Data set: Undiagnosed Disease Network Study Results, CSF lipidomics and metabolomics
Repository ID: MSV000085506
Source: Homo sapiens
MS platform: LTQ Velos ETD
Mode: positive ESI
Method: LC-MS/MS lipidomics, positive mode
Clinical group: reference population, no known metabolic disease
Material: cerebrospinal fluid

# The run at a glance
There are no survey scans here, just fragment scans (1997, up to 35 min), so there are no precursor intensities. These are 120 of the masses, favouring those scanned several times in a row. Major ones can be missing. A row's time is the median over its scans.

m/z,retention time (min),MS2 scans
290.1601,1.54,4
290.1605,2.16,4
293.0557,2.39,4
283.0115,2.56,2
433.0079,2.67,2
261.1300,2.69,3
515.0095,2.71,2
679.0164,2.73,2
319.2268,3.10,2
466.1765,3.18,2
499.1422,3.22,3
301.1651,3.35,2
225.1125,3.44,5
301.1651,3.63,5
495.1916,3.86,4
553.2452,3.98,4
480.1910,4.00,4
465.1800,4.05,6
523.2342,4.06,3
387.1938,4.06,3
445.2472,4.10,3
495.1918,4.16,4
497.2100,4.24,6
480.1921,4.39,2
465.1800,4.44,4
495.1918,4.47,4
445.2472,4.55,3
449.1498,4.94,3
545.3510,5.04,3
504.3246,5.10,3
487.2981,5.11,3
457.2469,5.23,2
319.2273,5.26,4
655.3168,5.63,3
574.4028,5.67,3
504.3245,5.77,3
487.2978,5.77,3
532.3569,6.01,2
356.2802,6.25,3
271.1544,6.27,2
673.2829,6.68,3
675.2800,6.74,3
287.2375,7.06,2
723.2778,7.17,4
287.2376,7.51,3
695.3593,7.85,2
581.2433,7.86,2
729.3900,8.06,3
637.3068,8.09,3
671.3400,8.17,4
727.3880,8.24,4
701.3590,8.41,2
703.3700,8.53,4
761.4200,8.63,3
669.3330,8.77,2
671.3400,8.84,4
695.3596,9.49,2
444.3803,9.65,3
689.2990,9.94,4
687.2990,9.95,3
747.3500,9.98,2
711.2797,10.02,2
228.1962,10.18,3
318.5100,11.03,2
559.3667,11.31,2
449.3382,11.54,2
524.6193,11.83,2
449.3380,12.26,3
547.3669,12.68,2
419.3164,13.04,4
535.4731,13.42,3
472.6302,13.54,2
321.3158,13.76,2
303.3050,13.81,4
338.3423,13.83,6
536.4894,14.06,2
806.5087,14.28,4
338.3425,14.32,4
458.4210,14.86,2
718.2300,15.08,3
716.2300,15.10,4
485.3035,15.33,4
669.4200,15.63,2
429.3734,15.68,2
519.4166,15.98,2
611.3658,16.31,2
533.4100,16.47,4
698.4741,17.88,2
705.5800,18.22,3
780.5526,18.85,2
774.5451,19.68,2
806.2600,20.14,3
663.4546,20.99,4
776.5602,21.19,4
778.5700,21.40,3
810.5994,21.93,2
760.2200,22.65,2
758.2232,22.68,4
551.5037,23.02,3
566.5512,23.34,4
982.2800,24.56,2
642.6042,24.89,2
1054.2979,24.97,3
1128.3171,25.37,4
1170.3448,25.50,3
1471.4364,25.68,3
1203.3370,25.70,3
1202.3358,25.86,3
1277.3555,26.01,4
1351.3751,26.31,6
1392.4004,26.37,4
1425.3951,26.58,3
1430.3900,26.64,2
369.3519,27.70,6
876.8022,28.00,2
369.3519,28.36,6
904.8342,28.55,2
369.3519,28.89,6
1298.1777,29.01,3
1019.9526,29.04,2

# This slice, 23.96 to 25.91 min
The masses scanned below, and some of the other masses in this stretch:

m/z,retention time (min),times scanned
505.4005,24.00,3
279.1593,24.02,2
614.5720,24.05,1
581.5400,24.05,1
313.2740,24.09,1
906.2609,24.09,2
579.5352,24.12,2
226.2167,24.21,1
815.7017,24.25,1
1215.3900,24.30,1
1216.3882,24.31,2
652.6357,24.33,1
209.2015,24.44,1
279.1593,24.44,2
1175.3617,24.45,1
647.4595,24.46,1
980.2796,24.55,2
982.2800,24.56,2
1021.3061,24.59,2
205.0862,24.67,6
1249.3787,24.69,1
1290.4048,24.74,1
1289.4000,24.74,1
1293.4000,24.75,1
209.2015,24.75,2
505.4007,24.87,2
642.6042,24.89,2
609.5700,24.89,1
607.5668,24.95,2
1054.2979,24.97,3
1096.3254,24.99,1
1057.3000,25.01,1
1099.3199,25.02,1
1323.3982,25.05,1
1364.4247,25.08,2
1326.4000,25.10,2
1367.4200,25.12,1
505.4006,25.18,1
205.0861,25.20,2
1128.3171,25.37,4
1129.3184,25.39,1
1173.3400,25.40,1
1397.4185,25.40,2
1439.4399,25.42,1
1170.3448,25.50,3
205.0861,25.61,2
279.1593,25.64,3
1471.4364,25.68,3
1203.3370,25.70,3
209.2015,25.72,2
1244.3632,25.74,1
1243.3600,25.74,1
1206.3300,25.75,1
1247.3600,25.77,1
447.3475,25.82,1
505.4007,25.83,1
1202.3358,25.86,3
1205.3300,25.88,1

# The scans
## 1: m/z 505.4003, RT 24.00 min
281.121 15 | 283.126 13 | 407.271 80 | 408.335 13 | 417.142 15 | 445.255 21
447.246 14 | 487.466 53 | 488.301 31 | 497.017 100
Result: Tentative composition C30H53N2O4+. This scan alone may not settle the call. Much of the strong signal is not assigned to this ion.

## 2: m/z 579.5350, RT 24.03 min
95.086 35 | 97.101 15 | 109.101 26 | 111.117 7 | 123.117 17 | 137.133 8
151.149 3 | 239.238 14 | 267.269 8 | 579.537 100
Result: Tentative composition C37H71O4+.
Peak formulas, by exact mass:
  95.086 C7H11+
  97.101 C7H13+
  109.101 C8H13+
  111.117 C8H15+
  123.117 C9H15+
  137.133 C10H17+
  151.149 C11H19+
  239.238 C16H31O+
  267.269 C18H35O+
  579.537 precursor

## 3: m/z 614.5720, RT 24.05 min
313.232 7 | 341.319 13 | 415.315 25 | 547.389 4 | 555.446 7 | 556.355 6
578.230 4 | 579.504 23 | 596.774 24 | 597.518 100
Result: Tentative composition C37H76NO5+. This scan alone may not settle the call.

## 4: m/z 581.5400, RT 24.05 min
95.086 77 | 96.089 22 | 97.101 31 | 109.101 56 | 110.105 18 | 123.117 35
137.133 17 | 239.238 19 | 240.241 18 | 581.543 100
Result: Low-mass fragments fit 137.133 C10H17+, 123.117 C9H15+, 109.101 C8H13+, 97.101 C7H13+, 95.086 C7H11+. Candidate ion formulas, none certain: C39H69N2O+, score 0.14. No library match.

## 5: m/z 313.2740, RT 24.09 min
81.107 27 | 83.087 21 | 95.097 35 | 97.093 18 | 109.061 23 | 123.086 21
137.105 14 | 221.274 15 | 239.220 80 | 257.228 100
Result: Composition C19H37O3+; not identified further.

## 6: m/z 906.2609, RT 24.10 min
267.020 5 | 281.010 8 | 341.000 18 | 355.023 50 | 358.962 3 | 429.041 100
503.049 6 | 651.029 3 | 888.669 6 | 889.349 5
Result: Likely siloxane background ion. This scan alone may not settle the call.

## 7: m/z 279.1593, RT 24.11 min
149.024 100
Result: Tentatively Dibutyl phthalate, CCCCOC(=O)c1ccccc1C(=O)OCCCC or a related isomer (C16H22O4, [M+H]+).
Peak formulas, by exact mass:
  149.024 C8H5O3+

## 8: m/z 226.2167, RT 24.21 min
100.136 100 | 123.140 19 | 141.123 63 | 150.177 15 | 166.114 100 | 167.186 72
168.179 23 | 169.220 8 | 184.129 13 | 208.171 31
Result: Tentative composition C14H28NO+. This scan alone may not settle the call. Much of the strong signal is not assigned to this ion.

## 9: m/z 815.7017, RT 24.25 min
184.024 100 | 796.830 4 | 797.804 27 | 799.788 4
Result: Tentative composition C47H96N2O6P+.

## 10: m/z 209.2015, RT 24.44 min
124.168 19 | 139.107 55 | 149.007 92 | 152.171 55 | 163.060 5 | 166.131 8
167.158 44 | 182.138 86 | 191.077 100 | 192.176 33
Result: Composition C13H25N2+; not identified further. This scan alone may not settle the call.

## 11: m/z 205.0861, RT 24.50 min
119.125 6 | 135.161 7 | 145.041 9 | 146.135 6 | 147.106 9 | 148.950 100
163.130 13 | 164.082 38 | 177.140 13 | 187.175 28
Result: Tentative composition C12H13O3+. This scan alone may not settle the call. Much of the strong signal is not assigned to this ion.

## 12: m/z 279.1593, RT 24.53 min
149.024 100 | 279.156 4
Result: C16H23O4+; most likely C16H22O4 as [M+H]+. No structure assigned.
Peak formulas, by exact mass:
  149.024 C8H5O3+

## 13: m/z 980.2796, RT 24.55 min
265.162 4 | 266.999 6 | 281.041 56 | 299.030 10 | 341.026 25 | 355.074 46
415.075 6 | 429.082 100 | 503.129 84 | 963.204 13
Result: Likely siloxane background ion. This scan alone may not settle the call.

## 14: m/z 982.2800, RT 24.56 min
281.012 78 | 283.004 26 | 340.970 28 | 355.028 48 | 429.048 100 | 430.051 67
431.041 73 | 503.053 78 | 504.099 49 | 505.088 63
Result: Likely siloxane background ion. This scan alone may not settle the call.

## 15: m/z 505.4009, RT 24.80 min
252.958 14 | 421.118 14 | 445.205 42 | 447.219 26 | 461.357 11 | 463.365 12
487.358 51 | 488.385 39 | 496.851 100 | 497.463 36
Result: Tentative composition C30H53N2O4+. This scan alone may not settle the call.

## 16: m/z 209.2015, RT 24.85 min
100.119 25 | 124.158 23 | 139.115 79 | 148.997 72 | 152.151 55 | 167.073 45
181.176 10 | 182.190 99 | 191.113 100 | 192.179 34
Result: Tentative composition C13H25N2+. This scan alone may not settle the call.

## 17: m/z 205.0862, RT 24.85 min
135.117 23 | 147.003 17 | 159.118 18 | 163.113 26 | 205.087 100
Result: Tentative composition C12H13O3+. This scan alone may not settle the call.

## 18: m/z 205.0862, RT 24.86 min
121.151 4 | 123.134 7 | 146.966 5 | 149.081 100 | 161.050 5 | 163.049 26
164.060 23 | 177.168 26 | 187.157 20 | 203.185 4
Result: Tentative composition C12H13O3+. This scan alone may not settle the call. Much of the strong signal is not assigned to this ion.

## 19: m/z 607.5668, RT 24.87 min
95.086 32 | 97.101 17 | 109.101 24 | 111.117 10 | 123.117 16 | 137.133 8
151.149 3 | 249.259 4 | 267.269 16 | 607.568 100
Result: Composition C39H75O4+; not identified further. Class: Glycerolipids.
Peak formulas, by exact mass:
  95.086 C7H11+
  97.101 C7H13+
  109.101 C8H13+
  111.117 C8H15+
  123.117 C9H15+
  137.133 C10H17+
  151.149 C11H19+
  249.259 C18H33+
  267.269 C18H35O+
  607.568 precursor

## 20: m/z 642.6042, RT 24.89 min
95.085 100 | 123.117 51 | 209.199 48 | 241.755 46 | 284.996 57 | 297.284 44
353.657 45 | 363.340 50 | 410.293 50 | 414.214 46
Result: Composition C39H80NO5+; not identified further.

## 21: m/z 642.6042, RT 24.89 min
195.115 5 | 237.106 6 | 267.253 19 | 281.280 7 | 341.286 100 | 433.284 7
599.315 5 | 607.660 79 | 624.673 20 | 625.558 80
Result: Tentative composition C39H80NO5+.

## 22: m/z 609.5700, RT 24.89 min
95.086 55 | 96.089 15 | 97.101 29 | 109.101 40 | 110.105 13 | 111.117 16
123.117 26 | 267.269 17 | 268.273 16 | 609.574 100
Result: Low-mass fragments fit 123.117 C9H15+, 111.117 C8H15+, 109.101 C8H13+, 97.101 C7H13+, 95.086 C7H11+. Formula: undetermined. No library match.

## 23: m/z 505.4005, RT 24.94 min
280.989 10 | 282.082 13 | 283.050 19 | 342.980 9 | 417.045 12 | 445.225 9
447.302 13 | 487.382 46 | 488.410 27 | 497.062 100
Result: Tentative composition C30H53N2O4+. This scan alone may not settle the call. Much of the strong signal is not assigned to this ion.

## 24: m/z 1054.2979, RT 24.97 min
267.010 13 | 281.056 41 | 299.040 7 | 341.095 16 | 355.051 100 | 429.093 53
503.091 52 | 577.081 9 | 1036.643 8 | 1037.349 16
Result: Likely siloxane background ion. This scan alone may not settle the call.

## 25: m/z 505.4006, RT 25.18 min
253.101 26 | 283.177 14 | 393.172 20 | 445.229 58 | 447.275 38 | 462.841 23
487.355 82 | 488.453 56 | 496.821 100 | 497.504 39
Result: Tentative composition C30H53N2O4+. This scan alone may not settle the call.

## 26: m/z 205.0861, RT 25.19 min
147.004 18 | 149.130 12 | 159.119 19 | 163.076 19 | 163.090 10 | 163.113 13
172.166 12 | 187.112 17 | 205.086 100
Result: Tentative composition C12H13O3+. This scan alone may not settle the call.

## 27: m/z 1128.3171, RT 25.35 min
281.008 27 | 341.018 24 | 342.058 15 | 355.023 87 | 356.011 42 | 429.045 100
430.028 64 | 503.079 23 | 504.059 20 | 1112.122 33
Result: Likely siloxane background ion. This scan alone may not settle the call.

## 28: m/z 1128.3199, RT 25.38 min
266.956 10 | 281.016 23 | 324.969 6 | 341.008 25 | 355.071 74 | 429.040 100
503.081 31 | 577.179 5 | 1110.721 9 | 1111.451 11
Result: Likely siloxane background ion. This scan alone may not settle the call.

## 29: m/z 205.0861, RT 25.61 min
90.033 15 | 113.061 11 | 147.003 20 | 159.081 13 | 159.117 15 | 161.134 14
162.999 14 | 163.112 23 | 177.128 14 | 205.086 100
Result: Tentative composition C12H13O3+. This scan alone may not settle the call.

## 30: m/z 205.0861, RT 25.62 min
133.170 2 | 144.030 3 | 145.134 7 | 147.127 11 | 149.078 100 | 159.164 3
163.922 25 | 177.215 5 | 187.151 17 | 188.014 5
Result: Tentative composition C12H13O3+. This scan alone may not settle the call. Much of the strong signal is not assigned to this ion.

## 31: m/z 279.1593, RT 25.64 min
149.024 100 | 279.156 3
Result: C16H23O4+; most likely C16H22O4 as [M+H]+. No structure assigned.
Possible structures for C16H22O4 [M+H]+ (probability):
  0.28 Octyl hydrogen phthalate, CCCCCCCCOC(=O)c1ccccc1C(=O)O
  0.07 Dibutyl phthalate, CCCCOC(=O)c1ccccc1C(=O)OCCCC
  0.07 Diisobutyl phthalate, CC(C)COC(=O)c1ccccc1C(=O)OCC(C)C
  0.58 other
Peak formulas, by exact mass:
  149.024 C8H5O3+

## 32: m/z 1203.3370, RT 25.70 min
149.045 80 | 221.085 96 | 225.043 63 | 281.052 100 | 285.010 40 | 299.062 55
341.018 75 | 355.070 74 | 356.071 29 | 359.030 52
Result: Low-mass fragments fit 149.045 C5H9O5+. Formula: undetermined. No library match.

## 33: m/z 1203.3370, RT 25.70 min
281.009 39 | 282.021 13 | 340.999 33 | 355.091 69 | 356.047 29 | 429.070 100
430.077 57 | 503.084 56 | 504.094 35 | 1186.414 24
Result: Likely siloxane background ion. This scan alone may not settle the call.

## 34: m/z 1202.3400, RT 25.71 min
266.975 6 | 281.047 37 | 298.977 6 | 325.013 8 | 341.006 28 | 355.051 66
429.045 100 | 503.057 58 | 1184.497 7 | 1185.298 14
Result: Likely siloxane background ion. This scan alone may not settle the call.

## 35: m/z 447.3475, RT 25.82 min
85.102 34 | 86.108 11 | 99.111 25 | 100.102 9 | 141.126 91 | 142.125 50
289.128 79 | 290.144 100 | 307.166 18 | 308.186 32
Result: Tentative composition C28H47O4+. Much of the strong signal is not assigned to this ion.

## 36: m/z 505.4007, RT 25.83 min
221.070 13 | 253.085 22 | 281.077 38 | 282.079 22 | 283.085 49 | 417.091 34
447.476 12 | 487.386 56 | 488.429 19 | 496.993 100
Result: Tentative composition C30H53N2O4+.

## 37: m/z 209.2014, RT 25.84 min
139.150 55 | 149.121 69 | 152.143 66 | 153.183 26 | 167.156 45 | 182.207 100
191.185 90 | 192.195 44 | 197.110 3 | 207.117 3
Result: Composition C13H25N2+; not identified further. This scan alone may not settle the call.

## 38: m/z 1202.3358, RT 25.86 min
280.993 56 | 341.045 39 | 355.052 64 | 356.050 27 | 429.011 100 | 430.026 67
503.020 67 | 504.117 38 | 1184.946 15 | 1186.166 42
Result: Likely siloxane background ion. This scan alone may not settle the call.

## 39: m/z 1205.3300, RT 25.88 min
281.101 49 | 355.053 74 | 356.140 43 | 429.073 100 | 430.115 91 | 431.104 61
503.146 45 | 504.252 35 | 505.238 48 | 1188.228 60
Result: Likely siloxane background ion. This scan alone may not settle the call.

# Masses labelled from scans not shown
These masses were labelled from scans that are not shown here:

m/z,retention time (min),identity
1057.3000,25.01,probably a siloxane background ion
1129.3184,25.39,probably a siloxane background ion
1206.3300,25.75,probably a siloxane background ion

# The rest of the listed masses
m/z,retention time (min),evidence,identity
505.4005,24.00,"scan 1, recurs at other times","tentatively C30H53N2O4+ (the spectrum may be mixed) (perhaps background, or a peak's tail)"
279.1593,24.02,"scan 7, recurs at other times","tentatively Dibutyl phthalate or an isomer, C16H22O4 [M+H]+, usually a lab contaminant (perhaps background, or a peak's tail)"
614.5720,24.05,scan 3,tentatively C37H76NO5+
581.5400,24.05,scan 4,unknown
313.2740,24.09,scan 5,probably C19H37O3+
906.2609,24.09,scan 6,probably a siloxane background ion
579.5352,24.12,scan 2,tentatively C37H71O4+
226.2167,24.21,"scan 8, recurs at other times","tentatively C14H28NO+ (the spectrum may be mixed) (perhaps background, or a peak's tail)"
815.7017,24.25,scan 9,tentatively C47H96N2O6P+
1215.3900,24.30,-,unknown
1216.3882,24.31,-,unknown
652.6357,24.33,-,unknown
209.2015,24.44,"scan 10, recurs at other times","probably C13H25N2+ (perhaps background, or a peak's tail)"
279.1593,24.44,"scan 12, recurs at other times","probably C16H22O4 [M+H]+ (perhaps background, or a peak's tail)"
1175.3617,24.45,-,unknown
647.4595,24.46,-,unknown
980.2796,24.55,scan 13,probably a siloxane background ion
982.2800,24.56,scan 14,probably a siloxane background ion
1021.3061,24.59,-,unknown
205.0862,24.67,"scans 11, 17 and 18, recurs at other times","tentatively C12H13O3+ (the spectrum may be mixed) (perhaps background, or a peak's tail)"
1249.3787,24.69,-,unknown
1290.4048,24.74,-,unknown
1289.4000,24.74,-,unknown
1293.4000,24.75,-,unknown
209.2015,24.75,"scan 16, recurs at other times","tentatively C13H25N2+ (perhaps background, or a peak's tail)"
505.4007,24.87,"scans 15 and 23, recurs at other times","tentatively C30H53N2O4+ (perhaps background, or a peak's tail)"
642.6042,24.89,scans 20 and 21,probably C39H80NO5+
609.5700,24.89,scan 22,unknown
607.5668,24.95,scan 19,C39H75O4+
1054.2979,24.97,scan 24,probably a siloxane background ion
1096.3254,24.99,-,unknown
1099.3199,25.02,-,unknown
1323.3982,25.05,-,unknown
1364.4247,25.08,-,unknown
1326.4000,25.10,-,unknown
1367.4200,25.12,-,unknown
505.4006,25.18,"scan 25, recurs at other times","tentatively C30H53N2O4+ (perhaps background, or a peak's tail)"
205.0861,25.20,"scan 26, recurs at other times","tentatively C12H13O3+ (perhaps background, or a peak's tail)"
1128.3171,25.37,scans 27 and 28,probably a siloxane background ion
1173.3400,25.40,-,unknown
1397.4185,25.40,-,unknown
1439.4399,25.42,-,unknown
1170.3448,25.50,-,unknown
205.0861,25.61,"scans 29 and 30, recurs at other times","tentatively C12H13O3+ (perhaps background, or a peak's tail)"
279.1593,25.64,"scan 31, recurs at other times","probably C16H22O4 [M+H]+ (perhaps background, or a peak's tail)"
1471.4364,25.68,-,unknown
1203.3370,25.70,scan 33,probably a siloxane background ion
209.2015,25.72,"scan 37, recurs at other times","probably C13H25N2+ (perhaps background, or a peak's tail)"
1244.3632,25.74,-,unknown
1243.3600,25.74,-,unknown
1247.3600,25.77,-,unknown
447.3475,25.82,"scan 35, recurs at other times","tentatively C28H47O4+ (the spectrum may be mixed) (perhaps background, or a peak's tail)"
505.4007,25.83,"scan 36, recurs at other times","tentatively C30H53N2O4+ (perhaps background, or a peak's tail)"
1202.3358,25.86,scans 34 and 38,probably a siloxane background ion
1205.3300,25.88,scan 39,probably a siloxane background ion